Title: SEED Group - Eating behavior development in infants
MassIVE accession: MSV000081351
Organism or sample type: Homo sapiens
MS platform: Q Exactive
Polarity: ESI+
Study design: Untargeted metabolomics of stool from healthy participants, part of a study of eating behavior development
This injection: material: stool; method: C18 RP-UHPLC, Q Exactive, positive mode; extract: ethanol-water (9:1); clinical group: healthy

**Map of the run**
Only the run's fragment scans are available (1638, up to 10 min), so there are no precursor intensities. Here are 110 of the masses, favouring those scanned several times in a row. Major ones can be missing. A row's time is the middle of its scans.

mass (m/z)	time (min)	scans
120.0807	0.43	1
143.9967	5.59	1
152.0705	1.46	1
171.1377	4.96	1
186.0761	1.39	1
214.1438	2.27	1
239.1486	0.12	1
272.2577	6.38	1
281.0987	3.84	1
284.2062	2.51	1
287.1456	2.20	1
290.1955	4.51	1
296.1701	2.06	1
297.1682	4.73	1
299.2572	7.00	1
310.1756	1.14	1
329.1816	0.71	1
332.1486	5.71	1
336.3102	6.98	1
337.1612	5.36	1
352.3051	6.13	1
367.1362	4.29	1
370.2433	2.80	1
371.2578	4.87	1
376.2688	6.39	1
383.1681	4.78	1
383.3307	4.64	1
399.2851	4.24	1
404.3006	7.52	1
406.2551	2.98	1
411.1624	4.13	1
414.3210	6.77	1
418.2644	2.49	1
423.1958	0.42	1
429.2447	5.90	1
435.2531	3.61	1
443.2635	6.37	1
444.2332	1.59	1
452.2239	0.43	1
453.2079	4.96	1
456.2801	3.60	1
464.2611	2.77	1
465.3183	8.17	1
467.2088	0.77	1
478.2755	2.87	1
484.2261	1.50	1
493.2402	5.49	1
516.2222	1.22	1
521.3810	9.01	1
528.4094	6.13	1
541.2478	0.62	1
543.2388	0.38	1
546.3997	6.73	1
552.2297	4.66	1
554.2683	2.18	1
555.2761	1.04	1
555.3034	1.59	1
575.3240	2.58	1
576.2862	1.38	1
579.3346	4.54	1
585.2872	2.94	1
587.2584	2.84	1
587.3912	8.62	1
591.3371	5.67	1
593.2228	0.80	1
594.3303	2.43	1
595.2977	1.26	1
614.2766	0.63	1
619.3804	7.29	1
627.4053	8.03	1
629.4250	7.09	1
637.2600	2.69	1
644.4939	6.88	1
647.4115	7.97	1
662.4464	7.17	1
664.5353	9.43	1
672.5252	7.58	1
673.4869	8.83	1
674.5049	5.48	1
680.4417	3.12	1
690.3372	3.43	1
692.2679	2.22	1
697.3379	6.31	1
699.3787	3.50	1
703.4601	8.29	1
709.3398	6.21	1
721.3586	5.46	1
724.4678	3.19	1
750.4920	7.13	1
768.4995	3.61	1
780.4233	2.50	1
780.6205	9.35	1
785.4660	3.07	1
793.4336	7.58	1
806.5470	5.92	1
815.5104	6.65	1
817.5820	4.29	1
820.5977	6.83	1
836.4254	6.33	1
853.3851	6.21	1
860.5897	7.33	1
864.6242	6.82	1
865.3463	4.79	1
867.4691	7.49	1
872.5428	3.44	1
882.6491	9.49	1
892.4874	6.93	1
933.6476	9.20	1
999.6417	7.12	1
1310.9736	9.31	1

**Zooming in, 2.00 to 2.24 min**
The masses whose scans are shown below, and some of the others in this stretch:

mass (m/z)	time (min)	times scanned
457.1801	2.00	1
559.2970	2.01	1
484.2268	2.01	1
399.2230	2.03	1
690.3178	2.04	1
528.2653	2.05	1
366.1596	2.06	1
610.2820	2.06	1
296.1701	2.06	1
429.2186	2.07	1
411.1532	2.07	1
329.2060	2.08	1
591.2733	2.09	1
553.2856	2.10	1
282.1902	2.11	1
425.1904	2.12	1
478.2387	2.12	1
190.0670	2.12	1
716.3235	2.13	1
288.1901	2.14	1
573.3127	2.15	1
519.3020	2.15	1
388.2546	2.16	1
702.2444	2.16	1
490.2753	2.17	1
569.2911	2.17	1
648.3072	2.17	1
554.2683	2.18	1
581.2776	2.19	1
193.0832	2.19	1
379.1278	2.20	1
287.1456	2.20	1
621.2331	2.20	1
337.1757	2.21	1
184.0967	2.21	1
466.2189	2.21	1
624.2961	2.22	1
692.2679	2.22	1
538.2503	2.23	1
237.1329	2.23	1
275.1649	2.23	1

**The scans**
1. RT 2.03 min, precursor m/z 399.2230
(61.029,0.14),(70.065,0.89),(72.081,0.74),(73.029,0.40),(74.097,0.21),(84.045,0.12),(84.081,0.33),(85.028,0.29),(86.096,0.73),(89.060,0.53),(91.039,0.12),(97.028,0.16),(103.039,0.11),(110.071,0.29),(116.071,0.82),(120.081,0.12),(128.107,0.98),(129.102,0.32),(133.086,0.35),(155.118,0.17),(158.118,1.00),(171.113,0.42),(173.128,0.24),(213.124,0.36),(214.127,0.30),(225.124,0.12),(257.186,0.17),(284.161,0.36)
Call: Best ion formula, uncertain: C18H31N4O6+. Another ion of the same compound would help confirm this.
Annotated peaks: m/z 61.029 C2H5O2+; m/z 70.065 C4H8N+; m/z 72.081 C4H10N+; m/z 73.029 C3H5O2+; m/z 74.097 C4H12N+; m/z 84.045 C4H6NO+; m/z 84.081 C5H10N+; m/z 85.028 C4H5O2+; m/z 86.096 C5H12N+; m/z 89.060 C4H9O2+; m/z 91.039 C3H7O3+; m/z 97.028 C5H5O2+; m/z 103.039 C4H7O3+; m/z 110.071 C5H8N3+; m/z 116.071 C5H10NO2+; m/z 120.081 C8H10N+; m/z 128.107 C7H14NO+; m/z 129.102 C6H13N2O+; m/z 155.118 C8H15N2O+; m/z 158.118 C8H16NO2+; m/z 171.113 C8H15N2O2+; m/z 173.128 C8H17N2O2+; m/z 213.124 C10H17N2O3+; m/z 225.124 C11H17N2O3+; m/z 257.186 C13H25N2O3+; m/z 284.161 C13H22N3O4+

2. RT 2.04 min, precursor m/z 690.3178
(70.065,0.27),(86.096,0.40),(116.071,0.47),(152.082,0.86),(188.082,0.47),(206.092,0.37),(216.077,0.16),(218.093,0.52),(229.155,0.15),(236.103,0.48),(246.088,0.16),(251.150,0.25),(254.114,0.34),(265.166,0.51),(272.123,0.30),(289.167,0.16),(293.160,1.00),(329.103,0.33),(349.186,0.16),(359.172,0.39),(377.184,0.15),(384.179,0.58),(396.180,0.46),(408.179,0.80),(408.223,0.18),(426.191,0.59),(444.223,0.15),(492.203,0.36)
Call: By mass alone: 152.082 C7H10N3O+, 116.071 C5H10NO2+, 86.096 C5H12N+, 70.065 C4H8N+.

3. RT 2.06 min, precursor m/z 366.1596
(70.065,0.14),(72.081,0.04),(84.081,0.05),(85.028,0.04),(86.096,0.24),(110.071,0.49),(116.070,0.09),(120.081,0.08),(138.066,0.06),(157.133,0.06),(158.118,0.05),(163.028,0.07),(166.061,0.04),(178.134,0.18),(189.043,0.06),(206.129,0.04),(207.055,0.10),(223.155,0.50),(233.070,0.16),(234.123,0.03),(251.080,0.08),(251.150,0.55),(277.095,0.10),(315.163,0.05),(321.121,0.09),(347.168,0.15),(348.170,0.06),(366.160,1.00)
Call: By mass alone: 158.118 C8H16NO2+, 157.133 C8H17N2O+, 138.066 C6H8N3O+, 120.081 C8H10N+, 116.070 C5H10NO2+, 110.071 C5H8N3+, 86.096 C5H12N+, 85.028 C4H5O2+, 84.081 C5H10N+, 72.081 C4H10N+, 70.065 C4H8N+.

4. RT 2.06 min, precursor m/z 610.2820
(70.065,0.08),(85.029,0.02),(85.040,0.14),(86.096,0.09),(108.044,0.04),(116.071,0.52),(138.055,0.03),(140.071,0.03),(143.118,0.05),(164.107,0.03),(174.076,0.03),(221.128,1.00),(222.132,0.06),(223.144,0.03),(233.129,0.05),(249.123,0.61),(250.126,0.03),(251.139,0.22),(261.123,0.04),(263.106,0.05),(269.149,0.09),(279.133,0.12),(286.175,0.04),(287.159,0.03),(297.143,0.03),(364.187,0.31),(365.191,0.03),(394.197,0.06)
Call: Candidate ion formulas, none certain: C26H40N7O10+, score 0.09. By mass alone: 143.118 C7H15N2O+, 116.071 C5H10NO2+, 86.096 C5H12N+, 85.040 C3H5N2O+, 70.065 C4H8N+.

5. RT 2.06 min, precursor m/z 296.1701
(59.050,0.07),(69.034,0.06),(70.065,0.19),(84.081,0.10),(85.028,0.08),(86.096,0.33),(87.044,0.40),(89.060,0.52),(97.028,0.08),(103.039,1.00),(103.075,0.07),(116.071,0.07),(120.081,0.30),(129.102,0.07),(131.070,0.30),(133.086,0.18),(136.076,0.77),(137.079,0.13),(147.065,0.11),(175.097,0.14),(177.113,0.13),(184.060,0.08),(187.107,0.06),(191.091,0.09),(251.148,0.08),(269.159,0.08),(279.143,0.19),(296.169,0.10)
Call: Best ion formula, uncertain: C12H26NO7+.
Annotated peaks: m/z 59.050 C3H7O+; m/z 69.034 C4H5O+; m/z 85.028 C4H5O2+; m/z 87.044 C4H7O2+; m/z 89.060 C4H9O2+; m/z 97.028 C5H5O2+; m/z 103.039 C4H7O3+; m/z 103.075 C5H11O2+; m/z 131.070 C6H11O3+; m/z 147.065 C6H11O4+; m/z 175.097 C8H15O4+; m/z 177.113 C8H17O4+; m/z 191.091 C8H15O5+; m/z 251.148 C11H23O6+; m/z 269.159 C11H25O7+; m/z 279.143 C12H23O7+; m/z 296.169 C12H26NO7+ (precursor)

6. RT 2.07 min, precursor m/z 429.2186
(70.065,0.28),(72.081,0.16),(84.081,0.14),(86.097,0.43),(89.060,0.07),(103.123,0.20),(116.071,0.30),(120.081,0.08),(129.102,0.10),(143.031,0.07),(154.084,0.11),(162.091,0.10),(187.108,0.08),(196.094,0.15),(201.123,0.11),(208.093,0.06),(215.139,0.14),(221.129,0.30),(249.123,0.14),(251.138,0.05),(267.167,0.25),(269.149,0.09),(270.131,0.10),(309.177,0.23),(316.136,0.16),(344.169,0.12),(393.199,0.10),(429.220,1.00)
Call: Best ion formula, uncertain: C18H34N2NaO8+. A better scan would help confirm this.
Annotated peaks: m/z 70.065 C4H8N+; m/z 72.081 C4H10N+; m/z 84.081 C5H10N+; m/z 86.097 C5H12N+; m/z 89.060 C4H9O2+; m/z 103.123 C5H15N2+; m/z 116.071 C5H10NO2+; m/z 120.081 C8H10N+; m/z 129.102 C6H13N2O+; m/z 143.031 C4H8NaO4+; m/z 154.084 C6H13NNaO2+; m/z 162.091 C10H12NO+; m/z 187.108 C8H15N2O3+; m/z 196.094 C8H15NNaO3+; m/z 201.123 C9H17N2O3+; m/z 208.093 C9H15NNaO3+; m/z 215.139 C10H19N2O3+; m/z 221.129 C12H17N2O2+; m/z 267.167 C12H24N2NaO3+; m/z 269.149 C13H21N2O4+; m/z 270.131 C11H21NNaO5+; m/z 316.136 C12H23NNaO7+; m/z 344.169 C16H26NO7+; m/z 429.220 C18H34N2NaO8+ (precursor)

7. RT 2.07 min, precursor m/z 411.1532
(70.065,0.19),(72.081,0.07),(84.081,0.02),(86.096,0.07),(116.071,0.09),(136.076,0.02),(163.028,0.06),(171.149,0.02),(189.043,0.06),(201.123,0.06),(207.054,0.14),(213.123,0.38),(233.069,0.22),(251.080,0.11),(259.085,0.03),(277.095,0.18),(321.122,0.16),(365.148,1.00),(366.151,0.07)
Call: Neutral losses: CH2O2 to 365.148. By mass alone: 116.071 C5H10NO2+, 86.096 C5H12N+, 72.081 C4H10N+, 70.065 C4H8N+.

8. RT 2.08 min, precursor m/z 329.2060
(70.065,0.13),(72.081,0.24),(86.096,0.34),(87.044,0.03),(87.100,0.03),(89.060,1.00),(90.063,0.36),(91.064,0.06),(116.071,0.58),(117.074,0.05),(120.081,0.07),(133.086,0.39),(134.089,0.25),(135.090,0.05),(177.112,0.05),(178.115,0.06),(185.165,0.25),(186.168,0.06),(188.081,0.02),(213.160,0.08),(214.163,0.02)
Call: By mass alone: 120.081 C8H10N+, 116.071 C5H10NO2+, 89.060 C4H9O2+, 86.096 C5H12N+, 72.081 C4H10N+, 70.065 C4H8N+.

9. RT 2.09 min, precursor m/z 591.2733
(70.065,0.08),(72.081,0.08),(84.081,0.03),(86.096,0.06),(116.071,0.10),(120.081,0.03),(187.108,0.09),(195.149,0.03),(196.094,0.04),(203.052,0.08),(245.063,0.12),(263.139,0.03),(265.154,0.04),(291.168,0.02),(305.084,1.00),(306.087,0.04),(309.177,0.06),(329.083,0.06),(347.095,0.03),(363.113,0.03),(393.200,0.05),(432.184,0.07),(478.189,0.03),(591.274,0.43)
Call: Best ion formula, uncertain: C24H44N2NaO13+.
Annotated peaks: m/z 70.065 C4H8N+; m/z 72.081 C4H10N+; m/z 86.096 C5H12N+; m/z 116.071 C5H10NO2+; m/z 187.108 C8H15N2O3+; m/z 203.052 C6H12NaO6+; m/z 245.063 C8H14NaO7+; m/z 309.177 C14H26N2NaO4+; m/z 393.200 C18H30N2NaO6+; m/z 432.184 C17H31NNaO10+; m/z 591.274 C24H44N2NaO13+ (precursor)

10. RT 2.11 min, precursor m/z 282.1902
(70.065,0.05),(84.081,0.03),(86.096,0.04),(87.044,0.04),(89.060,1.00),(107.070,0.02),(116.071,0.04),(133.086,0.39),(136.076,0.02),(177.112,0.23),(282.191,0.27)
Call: [M+NH4]+ of C12H24O6, probably 18-Crown-6, C1COCCOCCOCCOCCOCCO1. Likely class: Organooxygen compounds.
Annotated peaks: m/z 87.044 C4H7O2+; m/z 89.060 C4H9O2+; m/z 177.112 C8H17O4+; m/z 282.191 C12H28NO6+ (precursor)
Possible structures for C12H24O6 [M+NH4]+ (probability): 18-Crown-6, C1COCCOCCOCCOCCOCCO1, p=0.79; something else, p=0.21

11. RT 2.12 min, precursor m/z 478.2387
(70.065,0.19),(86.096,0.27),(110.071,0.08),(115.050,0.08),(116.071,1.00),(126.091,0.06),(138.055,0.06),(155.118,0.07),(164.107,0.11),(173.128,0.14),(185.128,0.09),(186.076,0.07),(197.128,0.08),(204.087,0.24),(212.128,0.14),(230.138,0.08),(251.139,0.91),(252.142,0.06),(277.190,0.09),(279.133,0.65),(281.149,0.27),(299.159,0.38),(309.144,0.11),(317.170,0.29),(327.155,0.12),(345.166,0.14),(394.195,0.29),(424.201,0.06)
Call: C20H36N3O10+; most likely C20H35N3O10 as [M+H]+. No structure assigned.
Annotated peaks: m/z 70.065 C4H8N+; m/z 86.096 C5H12N+; m/z 110.071 C5H8N3+; m/z 115.050 C4H7N2O2+; m/z 116.071 C5H10NO2+; m/z 126.091 C7H12NO+; m/z 138.055 C7H8NO2+; m/z 155.118 C8H15N2O+; m/z 164.107 C10H14NO+; m/z 173.128 C8H17N2O2+; m/z 185.128 C9H17N2O2+; m/z 186.076 C8H12NO4+; m/z 197.128 C10H17N2O2+; m/z 204.087 C8H14NO5+; m/z 212.128 C11H18NO3+; m/z 230.138 C11H20NO4+; m/z 251.139 C13H19N2O3+; m/z 277.190 C16H25N2O2+; m/z 281.149 C14H21N2O4+; m/z 299.159 C14H23N2O5+; m/z 317.170 C14H25N2O6+; m/z 327.155 C15H23N2O6+; m/z 345.166 C15H25N2O7+
Possible structures for C20H35N3O10 [M+H]+ (probability): CC(C)CC(NC(=O)C(CO)NCC(=O)C(O)C(O)C(O)CO)C(=O)N1CCCC1C(=O)O (in silico), p=0.07; CCC(C)C(NC(=O)C(CO)NCC(=O)C(O)C(O)C(O)CO)C(=O)N1CCCC1C(=O)O (in silico), p=0.03; something else, p=0.90

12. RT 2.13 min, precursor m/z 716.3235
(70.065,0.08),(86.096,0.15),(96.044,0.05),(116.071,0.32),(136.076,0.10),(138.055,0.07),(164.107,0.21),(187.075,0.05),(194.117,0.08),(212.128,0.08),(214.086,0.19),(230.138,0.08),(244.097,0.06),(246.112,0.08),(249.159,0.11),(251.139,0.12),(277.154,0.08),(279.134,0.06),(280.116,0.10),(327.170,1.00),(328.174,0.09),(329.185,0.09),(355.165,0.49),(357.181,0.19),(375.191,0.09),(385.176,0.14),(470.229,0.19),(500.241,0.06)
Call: By mass alone: 164.107 C10H14NO+, 138.055 C7H8NO2+, 136.076 C8H10NO+, 116.071 C5H10NO2+, 86.096 C5H12N+, 70.065 C4H8N+.

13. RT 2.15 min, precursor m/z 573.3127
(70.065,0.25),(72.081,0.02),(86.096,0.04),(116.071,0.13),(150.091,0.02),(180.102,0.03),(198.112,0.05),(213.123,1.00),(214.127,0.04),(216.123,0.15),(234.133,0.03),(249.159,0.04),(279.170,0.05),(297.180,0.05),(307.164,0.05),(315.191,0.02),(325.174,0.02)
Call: Best ion formula, uncertain: C26H45N4O10+.
Annotated peaks: m/z 70.065 C4H8N+; m/z 86.096 C5H12N+; m/z 116.071 C5H10NO2+; m/z 198.112 C10H16NO3+; m/z 213.123 C10H17N2O3+; m/z 216.123 C10H18NO4+; m/z 249.159 C14H21N2O2+; m/z 279.170 C15H23N2O3+; m/z 297.180 C15H25N2O4+; m/z 307.164 C16H23N2O4+

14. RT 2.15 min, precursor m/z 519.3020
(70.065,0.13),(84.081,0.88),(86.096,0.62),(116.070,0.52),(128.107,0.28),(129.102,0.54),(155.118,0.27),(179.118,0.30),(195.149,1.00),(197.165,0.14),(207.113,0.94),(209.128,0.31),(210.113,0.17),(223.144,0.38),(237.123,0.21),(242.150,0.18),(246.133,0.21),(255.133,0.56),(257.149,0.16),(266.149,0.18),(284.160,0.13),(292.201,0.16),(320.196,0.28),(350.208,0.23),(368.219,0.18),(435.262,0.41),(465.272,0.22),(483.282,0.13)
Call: C23H43N4O9+; most likely C23H42N4O9 as [M+H]+. No structure assigned.
Annotated peaks: m/z 70.065 C4H8N+; m/z 84.081 C5H10N+; m/z 86.096 C5H12N+; m/z 116.070 C5H10NO2+; m/z 128.107 C7H14NO+; m/z 129.102 C6H13N2O+; m/z 155.118 C8H15N2O+; m/z 179.118 C10H15N2O+; m/z 195.149 C11H19N2O+; m/z 197.165 C11H21N2O+; m/z 207.113 C11H15N2O2+; m/z 209.128 C11H17N2O2+; m/z 210.113 C11H16NO3+; m/z 223.144 C12H19N2O2+; m/z 237.123 C12H17N2O3+; m/z 242.150 C11H20N3O3+; m/z 246.133 C11H20NO5+; m/z 255.133 C12H19N2O4+; m/z 257.149 C12H21N2O4+; m/z 266.149 C13H20N3O3+; m/z 284.160 C13H22N3O4+; m/z 292.201 C16H26N3O2+; m/z 350.208 C20H30O5+•; m/z 465.272 C23H37N4O6+; m/z 483.282 C23H39N4O7+

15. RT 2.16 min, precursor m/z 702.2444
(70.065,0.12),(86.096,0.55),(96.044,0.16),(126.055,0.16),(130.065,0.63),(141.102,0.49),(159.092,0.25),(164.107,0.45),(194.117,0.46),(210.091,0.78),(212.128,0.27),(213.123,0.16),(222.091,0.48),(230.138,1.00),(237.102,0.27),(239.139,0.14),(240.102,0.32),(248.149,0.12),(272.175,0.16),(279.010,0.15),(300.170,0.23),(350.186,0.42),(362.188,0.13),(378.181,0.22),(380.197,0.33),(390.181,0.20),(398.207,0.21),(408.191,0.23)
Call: By mass alone: 164.107 C10H14NO+, 159.092 C10H11N2+, 141.102 C7H13N2O+, 130.065 C9H8N+, 126.055 C6H8NO2+, 96.044 C5H6NO+, 86.096 C5H12N+, 70.065 C4H8N+.

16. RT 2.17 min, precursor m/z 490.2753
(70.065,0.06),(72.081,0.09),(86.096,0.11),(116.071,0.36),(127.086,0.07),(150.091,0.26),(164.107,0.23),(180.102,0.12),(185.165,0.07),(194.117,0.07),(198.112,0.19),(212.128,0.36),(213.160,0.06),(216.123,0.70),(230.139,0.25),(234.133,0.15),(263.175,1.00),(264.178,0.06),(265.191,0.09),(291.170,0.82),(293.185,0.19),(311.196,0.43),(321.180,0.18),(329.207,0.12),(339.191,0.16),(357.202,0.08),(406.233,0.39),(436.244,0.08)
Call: C22H40N3O9+; most likely C22H39N3O9 as [M+H]+. No structure assigned. A better scan would help confirm this.
Annotated peaks: m/z 70.065 C4H8N+; m/z 72.081 C4H10N+; m/z 86.096 C5H12N+; m/z 116.071 C5H10NO2+; m/z 127.086 C6H11N2O+; m/z 150.091 C9H12NO+; m/z 164.107 C10H14NO+; m/z 180.102 C10H14NO2+; m/z 185.165 C10H21N2O+; m/z 194.117 C11H16NO2+; m/z 198.112 C10H16NO3+; m/z 212.128 C11H18NO3+; m/z 213.160 C11H21N2O2+; m/z 216.123 C10H18NO4+; m/z 230.139 C11H20NO4+; m/z 234.133 C10H20NO5+; m/z 263.175 C15H23N2O2+; m/z 265.191 C15H25N2O2+; m/z 293.185 C16H25N2O3+; m/z 311.196 C16H27N2O4+; m/z 329.207 C16H29N2O5+; m/z 339.191 C17H27N2O5+; m/z 357.202 C17H29N2O6+; m/z 406.233 C21H32N3O5+; m/z 436.244 C22H34N3O6+

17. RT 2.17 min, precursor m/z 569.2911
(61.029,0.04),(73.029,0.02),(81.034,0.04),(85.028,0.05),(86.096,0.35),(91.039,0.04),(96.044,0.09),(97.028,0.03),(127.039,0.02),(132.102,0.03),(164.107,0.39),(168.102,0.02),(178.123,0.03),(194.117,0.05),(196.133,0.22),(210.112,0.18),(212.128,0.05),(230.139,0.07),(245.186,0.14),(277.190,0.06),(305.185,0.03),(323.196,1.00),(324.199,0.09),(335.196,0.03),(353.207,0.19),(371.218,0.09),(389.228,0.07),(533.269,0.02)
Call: Neutral losses: C12H20O10 to 245.186. By mass alone: 164.107 C10H14NO+, 96.044 C5H6NO+, 86.096 C5H12N+.

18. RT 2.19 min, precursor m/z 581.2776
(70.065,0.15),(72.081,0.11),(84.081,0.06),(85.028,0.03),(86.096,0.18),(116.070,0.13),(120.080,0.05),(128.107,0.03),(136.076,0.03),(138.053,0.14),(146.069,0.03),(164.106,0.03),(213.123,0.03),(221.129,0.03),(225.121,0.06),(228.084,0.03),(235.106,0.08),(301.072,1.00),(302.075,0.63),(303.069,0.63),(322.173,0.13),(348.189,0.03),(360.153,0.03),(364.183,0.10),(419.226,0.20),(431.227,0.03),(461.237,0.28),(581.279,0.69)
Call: Best ion formula, uncertain: C25H42N4NaO10+. A better scan would help confirm this.
Annotated peaks: m/z 70.065 C4H8N+; m/z 72.081 C4H10N+; m/z 84.081 C5H10N+; m/z 86.096 C5H12N+; m/z 116.070 C5H10NO2+; m/z 120.080 C8H10N+; m/z 138.053 C5H9NNaO2+; m/z 225.121 C9H18N2NaO3+; m/z 235.106 C10H16N2NaO3+; m/z 301.072 C17H9N4O2+; m/z 302.075 C12H13N3NaO5+; m/z 303.069 C10H16NaO9+; m/z 322.173 C14H25N3NaO4+; m/z 364.183 C16H27N3NaO5+; m/z 419.226 C19H32N4NaO5+; m/z 581.279 C25H42N4NaO10+ (precursor)

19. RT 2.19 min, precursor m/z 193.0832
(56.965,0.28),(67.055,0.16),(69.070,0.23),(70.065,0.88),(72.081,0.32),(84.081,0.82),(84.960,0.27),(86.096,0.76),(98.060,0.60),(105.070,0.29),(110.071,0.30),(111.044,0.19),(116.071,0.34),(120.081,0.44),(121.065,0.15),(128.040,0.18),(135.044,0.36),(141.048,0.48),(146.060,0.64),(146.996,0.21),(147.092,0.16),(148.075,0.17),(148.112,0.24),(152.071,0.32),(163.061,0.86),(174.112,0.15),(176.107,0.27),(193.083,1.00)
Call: By mass alone: 152.071 C8H10NO2+, 147.092 C9H11N2+, 121.065 C8H9O+, 120.081 C8H10N+, 116.071 C5H10NO2+, 111.044 C6H7O2+, 110.071 C5H8N3+, 98.060 C5H8NO+, 86.096 C5H12N+, 84.081 C5H10N+, 72.081 C4H10N+, 70.065 C4H8N+, 69.070 C5H9+, 67.055 C5H7+.

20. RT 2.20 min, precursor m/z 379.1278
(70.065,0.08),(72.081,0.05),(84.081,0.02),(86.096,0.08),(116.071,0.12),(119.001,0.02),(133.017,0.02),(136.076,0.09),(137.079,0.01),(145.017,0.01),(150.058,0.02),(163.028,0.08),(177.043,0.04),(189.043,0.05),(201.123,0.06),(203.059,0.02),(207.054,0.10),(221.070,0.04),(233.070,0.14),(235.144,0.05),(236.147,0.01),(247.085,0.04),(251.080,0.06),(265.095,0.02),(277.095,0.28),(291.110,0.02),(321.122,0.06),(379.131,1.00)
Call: Reads as metal adduct ion.

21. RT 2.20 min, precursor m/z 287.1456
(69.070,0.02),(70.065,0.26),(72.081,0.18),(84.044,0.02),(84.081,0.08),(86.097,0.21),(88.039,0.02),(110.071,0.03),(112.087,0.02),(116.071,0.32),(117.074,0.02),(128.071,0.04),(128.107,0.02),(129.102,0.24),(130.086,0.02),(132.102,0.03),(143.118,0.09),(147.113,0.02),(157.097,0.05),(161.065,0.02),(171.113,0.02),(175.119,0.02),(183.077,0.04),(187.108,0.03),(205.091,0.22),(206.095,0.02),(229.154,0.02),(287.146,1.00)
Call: Candidate ion formulas, none certain: C10H19N6O4+, score 0.16. By mass alone: 147.113 C6H15N2O2+, 112.087 C5H10N3+, 110.071 C5H8N3+, 86.097 C5H12N+, 84.081 C5H10N+, 72.081 C4H10N+, 70.065 C4H8N+, 69.070 C5H9+.

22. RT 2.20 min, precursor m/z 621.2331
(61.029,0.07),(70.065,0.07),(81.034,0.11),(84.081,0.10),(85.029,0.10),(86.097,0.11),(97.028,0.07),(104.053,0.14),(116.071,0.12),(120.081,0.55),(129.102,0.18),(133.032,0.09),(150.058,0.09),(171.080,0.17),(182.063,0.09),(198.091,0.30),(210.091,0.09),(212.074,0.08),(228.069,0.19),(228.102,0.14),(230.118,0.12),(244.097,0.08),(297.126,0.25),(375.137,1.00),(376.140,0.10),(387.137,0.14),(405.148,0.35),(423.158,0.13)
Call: By mass alone: 129.102 C6H13N2O+, 120.081 C8H10N+, 116.071 C5H10NO2+, 97.028 C5H5O2+, 86.097 C5H12N+, 85.029 C4H5O2+, 84.081 C5H10N+, 81.034 C5H5O+, 70.065 C4H8N+, 61.029 C2H5O2+.

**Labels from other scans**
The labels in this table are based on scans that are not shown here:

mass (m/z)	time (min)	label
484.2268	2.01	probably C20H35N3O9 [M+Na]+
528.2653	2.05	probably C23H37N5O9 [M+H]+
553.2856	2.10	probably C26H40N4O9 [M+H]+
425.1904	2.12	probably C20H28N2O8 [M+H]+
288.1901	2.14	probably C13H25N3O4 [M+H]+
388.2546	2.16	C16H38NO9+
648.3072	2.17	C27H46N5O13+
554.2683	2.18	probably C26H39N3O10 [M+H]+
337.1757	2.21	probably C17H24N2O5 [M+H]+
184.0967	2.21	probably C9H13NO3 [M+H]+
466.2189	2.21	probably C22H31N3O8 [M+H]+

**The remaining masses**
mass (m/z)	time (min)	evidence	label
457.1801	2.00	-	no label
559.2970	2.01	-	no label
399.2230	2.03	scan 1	tentatively C18H31N4O6+
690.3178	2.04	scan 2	no label
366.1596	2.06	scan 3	no label
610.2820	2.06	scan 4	no label
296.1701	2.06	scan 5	tentatively C12H26NO7+
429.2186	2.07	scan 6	tentatively C18H34N2NaO8+
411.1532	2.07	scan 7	no label
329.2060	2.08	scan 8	no label
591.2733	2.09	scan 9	tentatively C24H44N2NaO13+
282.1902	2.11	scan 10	likely 18-Crown-6, C12H24O6 [M+NH4]+, usually a lab contaminant
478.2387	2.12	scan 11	probably C20H35N3O10 [M+H]+
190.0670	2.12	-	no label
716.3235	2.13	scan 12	no label
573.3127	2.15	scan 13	tentatively C26H45N4O10+
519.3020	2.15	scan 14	probably C23H42N4O9 [M+H]+
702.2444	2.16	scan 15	no label
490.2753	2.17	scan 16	probably C22H39N3O9 [M+H]+
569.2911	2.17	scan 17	no label
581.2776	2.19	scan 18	tentatively C25H42N4NaO10+
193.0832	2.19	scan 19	no label
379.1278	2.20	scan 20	probably a metal adduct ion
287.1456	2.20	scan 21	no label
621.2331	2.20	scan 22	no label
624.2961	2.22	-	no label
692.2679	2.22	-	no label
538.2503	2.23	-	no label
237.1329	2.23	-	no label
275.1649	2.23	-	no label